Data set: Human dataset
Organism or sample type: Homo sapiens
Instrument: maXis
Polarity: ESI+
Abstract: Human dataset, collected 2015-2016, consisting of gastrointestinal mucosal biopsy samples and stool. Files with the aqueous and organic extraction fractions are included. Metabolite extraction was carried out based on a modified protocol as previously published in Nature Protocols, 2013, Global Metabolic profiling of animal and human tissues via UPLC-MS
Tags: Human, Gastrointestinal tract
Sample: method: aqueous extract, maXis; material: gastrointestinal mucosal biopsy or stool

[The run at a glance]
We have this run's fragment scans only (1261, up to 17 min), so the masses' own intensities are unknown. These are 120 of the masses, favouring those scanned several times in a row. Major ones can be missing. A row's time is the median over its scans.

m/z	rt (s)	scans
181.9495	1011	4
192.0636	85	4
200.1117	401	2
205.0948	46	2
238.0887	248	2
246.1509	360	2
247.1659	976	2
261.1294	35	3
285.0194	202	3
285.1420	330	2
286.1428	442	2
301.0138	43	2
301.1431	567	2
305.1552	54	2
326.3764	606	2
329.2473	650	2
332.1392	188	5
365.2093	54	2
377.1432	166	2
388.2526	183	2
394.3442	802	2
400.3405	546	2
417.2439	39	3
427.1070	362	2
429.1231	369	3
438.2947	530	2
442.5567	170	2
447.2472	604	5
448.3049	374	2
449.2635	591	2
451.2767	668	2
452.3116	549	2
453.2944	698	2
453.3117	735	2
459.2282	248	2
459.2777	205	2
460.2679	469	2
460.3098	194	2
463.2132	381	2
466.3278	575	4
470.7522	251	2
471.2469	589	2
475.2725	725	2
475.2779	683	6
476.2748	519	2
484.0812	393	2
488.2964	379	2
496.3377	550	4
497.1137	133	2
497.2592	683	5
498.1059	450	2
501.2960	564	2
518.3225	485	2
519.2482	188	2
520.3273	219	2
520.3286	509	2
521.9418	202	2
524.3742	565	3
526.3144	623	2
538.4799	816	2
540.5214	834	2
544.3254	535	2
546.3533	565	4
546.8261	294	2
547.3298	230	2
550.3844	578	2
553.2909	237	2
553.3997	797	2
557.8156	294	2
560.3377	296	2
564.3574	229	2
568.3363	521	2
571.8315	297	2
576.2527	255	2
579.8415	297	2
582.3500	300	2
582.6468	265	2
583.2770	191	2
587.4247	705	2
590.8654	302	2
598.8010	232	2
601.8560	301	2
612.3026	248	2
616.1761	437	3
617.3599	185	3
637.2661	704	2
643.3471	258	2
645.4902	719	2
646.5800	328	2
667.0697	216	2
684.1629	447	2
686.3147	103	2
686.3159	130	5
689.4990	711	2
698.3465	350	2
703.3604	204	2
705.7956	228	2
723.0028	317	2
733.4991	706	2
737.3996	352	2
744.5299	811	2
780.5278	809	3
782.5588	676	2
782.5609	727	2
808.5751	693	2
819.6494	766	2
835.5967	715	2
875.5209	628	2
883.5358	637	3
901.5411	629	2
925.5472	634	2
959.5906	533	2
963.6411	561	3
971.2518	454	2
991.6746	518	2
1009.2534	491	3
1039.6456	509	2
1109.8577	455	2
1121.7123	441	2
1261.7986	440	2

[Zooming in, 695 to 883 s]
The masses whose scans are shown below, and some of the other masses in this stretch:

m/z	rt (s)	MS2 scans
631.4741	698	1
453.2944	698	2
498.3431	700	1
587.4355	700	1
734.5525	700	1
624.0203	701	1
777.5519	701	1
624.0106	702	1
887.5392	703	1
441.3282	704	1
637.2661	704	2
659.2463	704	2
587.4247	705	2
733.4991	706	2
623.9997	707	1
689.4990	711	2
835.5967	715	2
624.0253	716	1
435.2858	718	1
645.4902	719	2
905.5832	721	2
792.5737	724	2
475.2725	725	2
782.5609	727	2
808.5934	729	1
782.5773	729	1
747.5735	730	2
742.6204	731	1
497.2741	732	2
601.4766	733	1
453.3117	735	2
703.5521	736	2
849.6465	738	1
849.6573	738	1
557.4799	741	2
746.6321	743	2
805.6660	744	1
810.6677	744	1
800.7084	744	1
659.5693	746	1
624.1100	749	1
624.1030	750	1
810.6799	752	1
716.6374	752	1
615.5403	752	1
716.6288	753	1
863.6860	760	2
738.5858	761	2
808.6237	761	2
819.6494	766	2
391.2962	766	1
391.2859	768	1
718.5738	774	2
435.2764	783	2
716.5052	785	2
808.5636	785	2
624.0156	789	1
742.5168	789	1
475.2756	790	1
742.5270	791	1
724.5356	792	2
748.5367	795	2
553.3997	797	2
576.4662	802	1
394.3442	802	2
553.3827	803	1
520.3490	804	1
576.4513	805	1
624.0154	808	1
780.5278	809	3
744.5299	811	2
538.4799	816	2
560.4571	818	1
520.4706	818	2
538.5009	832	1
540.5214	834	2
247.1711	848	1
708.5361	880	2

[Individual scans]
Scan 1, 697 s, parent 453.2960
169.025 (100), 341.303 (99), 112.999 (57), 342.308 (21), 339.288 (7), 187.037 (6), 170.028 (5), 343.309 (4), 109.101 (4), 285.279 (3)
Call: Ion C22H46O7P+, likely [M+H]+ of C22H45O7P; structure open. Likely class: Glycerophospholipids.
Candidates for C22H45O7P [M+H]+, with the chance of each: CCCCCCCCCCCCCCCCCC(=O)OCC(O)COP(=O)(O)OC, p=0.53; CCCCCCCCCCCCCCCCCC(=O)OC(CO)COP(=O)(O)OC (in silico), p=0.03; not listed, p=0.44
Fragment ions: 112.999 = CH6O4P+; 169.025 = C4H10O5P+; 339.288 = C21H39O3+; 341.303 = C21H41O3+

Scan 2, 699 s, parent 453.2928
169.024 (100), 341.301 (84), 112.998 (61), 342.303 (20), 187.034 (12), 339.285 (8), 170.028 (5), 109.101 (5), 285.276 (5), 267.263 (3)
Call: Best ion formula, uncertain: C22H46O7P+. Another ion of the same compound would help confirm this.
Fragment ions: 109.101 = C8H13+; 112.998 = CH6O4P+; 169.024 = C4H10O5P+; 187.034 = C4H12O6P+; 285.276 = C18H37O2+; 339.285 = C21H39O3+; 341.301 = C21H41O3+

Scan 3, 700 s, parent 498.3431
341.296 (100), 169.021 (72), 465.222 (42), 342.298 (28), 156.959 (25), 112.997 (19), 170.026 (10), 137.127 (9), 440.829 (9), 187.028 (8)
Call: Unknown.

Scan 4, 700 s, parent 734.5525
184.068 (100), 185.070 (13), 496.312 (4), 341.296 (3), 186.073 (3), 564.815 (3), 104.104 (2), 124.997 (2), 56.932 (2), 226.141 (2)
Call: Best ion formula, uncertain: C43H77NO6P+. A better scan would help confirm this. Much of the strong signal is not assigned to this ion.

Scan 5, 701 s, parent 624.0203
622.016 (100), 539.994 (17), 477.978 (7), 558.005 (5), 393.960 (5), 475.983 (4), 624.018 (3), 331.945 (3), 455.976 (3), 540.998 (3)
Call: Reads as inorganic or metal-containing ion.

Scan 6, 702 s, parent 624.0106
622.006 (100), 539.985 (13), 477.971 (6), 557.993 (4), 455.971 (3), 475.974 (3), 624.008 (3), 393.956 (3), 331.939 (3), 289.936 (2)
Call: Reads as inorganic or metal-containing ion.

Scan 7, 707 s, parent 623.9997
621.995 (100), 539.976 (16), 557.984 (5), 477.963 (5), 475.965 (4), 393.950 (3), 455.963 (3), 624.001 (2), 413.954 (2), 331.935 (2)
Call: Reads as inorganic or metal-containing ion.

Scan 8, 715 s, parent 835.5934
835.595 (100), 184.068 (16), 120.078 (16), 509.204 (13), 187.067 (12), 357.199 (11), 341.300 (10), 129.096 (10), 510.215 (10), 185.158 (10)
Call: Best ion formula, uncertain: C47H84N2O8P+. A better scan would help confirm this.

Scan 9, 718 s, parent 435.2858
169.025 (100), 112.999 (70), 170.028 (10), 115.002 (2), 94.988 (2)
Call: Ion C22H44O6P+, likely [M+H]+ of C22H43O6P; structure open.
Candidates for C22H43O6P [M+H]+, with the chance of each: CCCCCCCCC=CCCCCCCC=COCC(O)COP(=O)(O)OC (in silico), p=0.15; not listed, p=0.85
Fragment ions: 112.999 = CH6O4P+; 169.025 = C4H10O5P+

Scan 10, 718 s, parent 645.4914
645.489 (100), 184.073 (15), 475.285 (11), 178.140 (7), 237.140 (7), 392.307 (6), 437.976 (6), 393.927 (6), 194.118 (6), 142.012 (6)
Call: Fragments are those of a sphingomyelin. Mass fits SM 30:2;O2, C35H69N2O6P, as [M+H]+. Only the total of carbons and double bonds is known.
Fragment ions: 184.073 = C5H15NO4P+; 194.118 = C11H16NO2+; 645.489 = C35H70N2O6P+ precursor

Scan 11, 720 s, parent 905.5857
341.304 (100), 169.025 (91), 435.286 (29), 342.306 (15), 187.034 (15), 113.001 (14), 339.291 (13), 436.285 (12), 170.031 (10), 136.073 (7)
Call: Composition C44H91O14P2+; not identified further.
Fragment ions: 113.001 = CH6O4P+; 169.025 = C4H10O5P+; 187.034 = C4H12O6P+; 341.304 = C21H41O3+

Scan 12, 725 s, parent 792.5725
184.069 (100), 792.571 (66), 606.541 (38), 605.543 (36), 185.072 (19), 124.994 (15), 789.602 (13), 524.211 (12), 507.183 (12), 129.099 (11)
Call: Best ion formula, uncertain: C42H83NO10P+.

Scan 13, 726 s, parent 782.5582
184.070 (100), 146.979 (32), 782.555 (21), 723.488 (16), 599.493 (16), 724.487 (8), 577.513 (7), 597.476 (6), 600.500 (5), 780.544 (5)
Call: Best ion formula, uncertain: C42H82NNaO8P+.
Fragment ions: 723.488 = C39H73NaO8P+ (C3H9N lost); 724.487 = C38H72NNaO8P+ (C4H10 lost); 782.555 = C42H82NNaO8P+ precursor

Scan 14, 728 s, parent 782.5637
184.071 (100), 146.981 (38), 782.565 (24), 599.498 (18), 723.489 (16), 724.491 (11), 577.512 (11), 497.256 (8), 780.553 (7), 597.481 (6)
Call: Composition C42H82NNaO8P+; not identified further. Likely class: Glycerophospholipids.
Fragment ions: 146.981 = C2H5NaO4P+; 497.256 = C24H43NaO7P+; 723.489 = C39H73NaO8P+ (C3H9N lost); 724.491 = C38H72NNaO8P+ (C4H10 lost); 782.565 = C42H82NNaO8P+ precursor

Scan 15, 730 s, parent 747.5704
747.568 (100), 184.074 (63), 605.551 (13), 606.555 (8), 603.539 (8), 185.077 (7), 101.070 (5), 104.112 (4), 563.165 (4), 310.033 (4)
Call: Best ion formula, uncertain: C40H80N2O8P+. A better scan would help confirm this.
Fragment ions: 101.070 = C4H9N2O+; 606.555 = C35H77NO4P+

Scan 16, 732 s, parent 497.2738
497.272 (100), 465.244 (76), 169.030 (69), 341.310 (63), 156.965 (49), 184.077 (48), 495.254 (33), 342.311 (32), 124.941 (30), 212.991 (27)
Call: Neutral losses: CH4O to 465.244.

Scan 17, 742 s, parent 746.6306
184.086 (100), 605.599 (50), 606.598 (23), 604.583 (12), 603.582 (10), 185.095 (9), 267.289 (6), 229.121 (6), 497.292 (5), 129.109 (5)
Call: Tentative formulas, best first: C46H84NO6+ 0.26.

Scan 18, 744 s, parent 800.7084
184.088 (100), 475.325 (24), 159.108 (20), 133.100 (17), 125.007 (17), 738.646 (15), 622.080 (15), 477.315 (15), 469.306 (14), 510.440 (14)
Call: Best ion formula, uncertain: C51H94NO5+.

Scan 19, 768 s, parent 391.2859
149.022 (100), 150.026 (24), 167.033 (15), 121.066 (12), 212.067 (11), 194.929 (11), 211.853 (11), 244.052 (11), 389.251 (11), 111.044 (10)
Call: Ion C24H39O4+, likely [M+H]+ of C24H38O4; structure open. Likely class: Benzene and substituted derivatives.
Fragment ions: 111.044 = C6H7O2+; 149.022 = C8H5O3+; 167.033 = C8H7O4+

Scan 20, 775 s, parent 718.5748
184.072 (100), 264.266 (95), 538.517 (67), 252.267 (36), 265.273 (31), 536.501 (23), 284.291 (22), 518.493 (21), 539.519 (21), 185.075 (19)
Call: Level 3: PC O-32:1 | C40H80NO7P | [M+H]+.
Fragment ions: 184.072 = C5H15NO4P+; 252.267 = C17H34N+; 264.266 = C18H34N+; 284.291 = C18H38NO+; 518.493 = C34H64NO2+; 536.501 = C34H66NO3+; 538.517 = C34H68NO3+

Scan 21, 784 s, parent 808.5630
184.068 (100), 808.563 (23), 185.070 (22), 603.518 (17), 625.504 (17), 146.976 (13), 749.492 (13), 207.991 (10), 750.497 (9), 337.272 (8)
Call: Best ion formula, uncertain: C42H83NO11P+. A better scan would help confirm this.

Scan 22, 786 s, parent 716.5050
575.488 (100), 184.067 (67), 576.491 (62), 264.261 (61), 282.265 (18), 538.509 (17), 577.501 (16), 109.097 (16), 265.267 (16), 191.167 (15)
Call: Neutral losses: C2H8NO4P to 575.488.

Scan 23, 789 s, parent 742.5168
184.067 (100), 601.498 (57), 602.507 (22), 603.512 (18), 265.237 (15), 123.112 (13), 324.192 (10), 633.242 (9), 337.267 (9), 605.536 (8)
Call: Neutral losses: C2H8NO4P to 601.498.

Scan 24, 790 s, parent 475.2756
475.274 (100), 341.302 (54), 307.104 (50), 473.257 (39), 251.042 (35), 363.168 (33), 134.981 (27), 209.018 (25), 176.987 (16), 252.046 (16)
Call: Best ion formula, uncertain: C22H45NaO7P+. A better scan would help confirm this.

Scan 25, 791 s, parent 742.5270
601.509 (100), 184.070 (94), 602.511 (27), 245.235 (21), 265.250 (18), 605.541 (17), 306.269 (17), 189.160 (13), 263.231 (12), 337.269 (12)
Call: Best ion formula, uncertain: C41H75NO8P+. The selected precursor is its M+2 isotope peak.

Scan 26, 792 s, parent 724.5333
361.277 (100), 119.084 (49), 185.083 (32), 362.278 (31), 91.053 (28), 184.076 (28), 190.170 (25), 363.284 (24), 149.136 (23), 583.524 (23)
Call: Best ion formula, uncertain: C41H75NO7P+. A better scan would help confirm this.
Fragment ions: 91.053 = C7H7+; 119.084 = C9H11+; 184.076 = C12H10NO+

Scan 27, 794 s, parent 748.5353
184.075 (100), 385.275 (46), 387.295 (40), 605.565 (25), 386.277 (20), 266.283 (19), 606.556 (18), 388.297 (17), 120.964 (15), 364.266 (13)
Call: No confident match or formula.

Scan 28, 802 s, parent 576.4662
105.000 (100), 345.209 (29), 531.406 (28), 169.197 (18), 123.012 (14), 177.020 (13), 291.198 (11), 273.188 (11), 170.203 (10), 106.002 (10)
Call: Ion C32H66NO5S+, likely [M+NH4]+ of C32H62O5S; structure open. Likely class: Carboxylic acids and derivatives. A better scan would help confirm this.
Fragment ions: 105.000 = C3H5O2S+; 123.012 = C3H7O3S+; 177.020 = C6H9O4S+; 273.188 = C15H29O2S+; 291.198 = C15H31O3S+; 531.406 = C30H59O5S+ (C2H7N lost)

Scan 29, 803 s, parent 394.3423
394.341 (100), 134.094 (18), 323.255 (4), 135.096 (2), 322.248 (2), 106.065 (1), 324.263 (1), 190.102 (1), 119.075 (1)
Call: [M+H]+ of C28H43N; best candidate, uncertain: DODPA, CC(C)(C)CC(C)(C)c1ccc(Nc2ccc(C(C)(C)CC(C)(C)C)cc2)cc1. Likely class: Benzene and substituted derivatives.
Candidates for C28H43N [M+H]+, with the chance of each: DODPA, CC(C)(C)CC(C)(C)c1ccc(Nc2ccc(C(C)(C)CC(C)(C)C)cc2)cc1, p=0.57; CCCCCC(C)(C)c1ccc(Nc2ccc(C(C)(C)CCCCC)cc2)cc1, p=0.12; CCC(C)(C)C(C)(C)c1ccc(Nc2ccc(C(C)(C)C(C)(C)CC)cc2)cc1, p=0.04; not listed, p=0.27
Fragment ions: 106.065 = C7H8N+; 134.094 = C9H12N+; 322.248 = C23H32N+ (C5H12 lost); 394.341 = C28H44N+ precursor

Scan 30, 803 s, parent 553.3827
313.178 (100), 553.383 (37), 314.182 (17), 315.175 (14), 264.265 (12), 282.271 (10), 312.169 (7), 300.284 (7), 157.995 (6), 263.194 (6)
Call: Tentatively vitamin e succinate, Cc1c(C)c2c(c(C)c1OC(=O)CCC(=O)O)CCC(C)(CCCC(C)CCCC(C)CCCC(C)C)O2 or a related isomer (C33H54O5, [M+Na]+).

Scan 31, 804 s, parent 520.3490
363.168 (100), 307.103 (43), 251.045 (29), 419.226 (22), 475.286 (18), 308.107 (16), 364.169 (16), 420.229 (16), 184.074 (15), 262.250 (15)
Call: Neutral losses: C2H7N to 475.286.

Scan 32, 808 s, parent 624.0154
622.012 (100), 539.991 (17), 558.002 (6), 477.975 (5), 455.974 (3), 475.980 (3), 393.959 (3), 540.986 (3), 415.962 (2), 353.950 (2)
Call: Reads as inorganic or metal-containing ion.

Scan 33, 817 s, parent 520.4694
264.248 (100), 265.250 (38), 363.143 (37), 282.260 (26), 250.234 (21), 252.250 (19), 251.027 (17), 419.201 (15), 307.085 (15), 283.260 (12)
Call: Best ion formula, uncertain: C33H62NO3+. Another ion of the same compound would help confirm this. Much of the strong signal is not assigned to this ion.

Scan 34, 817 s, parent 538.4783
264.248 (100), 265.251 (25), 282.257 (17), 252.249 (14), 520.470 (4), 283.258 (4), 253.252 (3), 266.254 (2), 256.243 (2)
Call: Best ion formula, uncertain: C33H64NO4+. Much of the strong signal is not assigned to this ion.

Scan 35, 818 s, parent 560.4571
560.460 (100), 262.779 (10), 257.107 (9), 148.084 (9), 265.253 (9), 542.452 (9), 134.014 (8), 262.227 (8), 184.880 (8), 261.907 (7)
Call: Best ion formula, uncertain: C33H63NNaO4+. Another ion of the same compound would help confirm this.

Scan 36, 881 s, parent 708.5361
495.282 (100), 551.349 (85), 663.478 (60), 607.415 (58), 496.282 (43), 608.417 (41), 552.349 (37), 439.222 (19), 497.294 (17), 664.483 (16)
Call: Neutral losses: C2H7N to 663.478. Tentative formulas, best first: C41H74NO8+ 0.21; C48H70NO3+ 0.14.

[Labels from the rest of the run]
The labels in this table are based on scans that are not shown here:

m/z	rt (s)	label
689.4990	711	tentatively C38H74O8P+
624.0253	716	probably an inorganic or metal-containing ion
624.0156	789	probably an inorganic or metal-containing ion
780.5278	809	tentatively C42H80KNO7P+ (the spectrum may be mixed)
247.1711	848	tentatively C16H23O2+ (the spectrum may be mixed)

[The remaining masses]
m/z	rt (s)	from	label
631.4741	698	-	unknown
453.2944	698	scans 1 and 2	probably C22H45O7P [M+H]+
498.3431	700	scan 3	unknown
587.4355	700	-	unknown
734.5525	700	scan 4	tentatively C43H77NO6P+ (the spectrum may be mixed)
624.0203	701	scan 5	probably an inorganic or metal-containing ion
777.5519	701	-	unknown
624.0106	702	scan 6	probably an inorganic or metal-containing ion
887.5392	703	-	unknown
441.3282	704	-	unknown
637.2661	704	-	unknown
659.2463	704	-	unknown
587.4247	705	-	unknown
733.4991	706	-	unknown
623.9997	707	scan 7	probably an inorganic or metal-containing ion
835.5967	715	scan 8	tentatively C47H84N2O8P+
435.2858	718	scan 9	probably C22H43O6P [M+H]+
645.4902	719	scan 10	SM 30:2;O2, C35H69N2O6P [M+H]+
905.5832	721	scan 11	C44H91O14P2+
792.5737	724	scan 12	tentatively C42H83NO10P+
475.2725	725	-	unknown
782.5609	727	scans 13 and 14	tentatively C42H82NNaO8P+
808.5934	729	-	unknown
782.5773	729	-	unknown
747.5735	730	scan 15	tentatively C40H80N2O8P+
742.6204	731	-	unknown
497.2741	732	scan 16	unknown
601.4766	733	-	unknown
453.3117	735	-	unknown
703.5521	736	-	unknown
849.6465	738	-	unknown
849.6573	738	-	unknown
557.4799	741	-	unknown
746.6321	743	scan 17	unknown
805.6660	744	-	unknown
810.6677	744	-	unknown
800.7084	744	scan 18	tentatively C51H94NO5+
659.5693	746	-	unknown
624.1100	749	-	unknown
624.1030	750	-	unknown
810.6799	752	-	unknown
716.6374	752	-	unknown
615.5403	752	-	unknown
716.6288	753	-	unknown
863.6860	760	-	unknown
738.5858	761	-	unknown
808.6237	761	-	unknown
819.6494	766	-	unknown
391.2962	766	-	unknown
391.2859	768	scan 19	probably C24H38O4 [M+H]+
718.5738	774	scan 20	PC O-32:1, C40H80NO7P [M+H]+
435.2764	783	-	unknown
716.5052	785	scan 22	unknown
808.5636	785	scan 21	tentatively C42H83NO11P+
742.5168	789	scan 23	unknown
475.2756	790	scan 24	tentatively C22H45NaO7P+
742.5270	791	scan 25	perhaps an isotope peak of C41H75NO8P+
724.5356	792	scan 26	tentatively C41H75NO7P+
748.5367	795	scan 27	unknown
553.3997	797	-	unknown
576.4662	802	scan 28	probably C32H62O5S [M+NH4]+
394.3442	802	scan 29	tentatively DODPA, C28H43N [M+H]+, usually a lab contaminant
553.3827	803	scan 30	tentatively vitamin e succinate or an isomer, C33H54O5 [M+Na]+
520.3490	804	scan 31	unknown
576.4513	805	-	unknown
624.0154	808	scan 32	probably an inorganic or metal-containing ion
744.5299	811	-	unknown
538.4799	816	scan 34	tentatively C33H64NO4+ (the spectrum may be mixed)
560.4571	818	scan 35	tentatively C33H63NNaO4+
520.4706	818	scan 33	tentatively C33H62NO3+ (the spectrum may be mixed)
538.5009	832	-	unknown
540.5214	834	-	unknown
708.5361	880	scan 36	unknown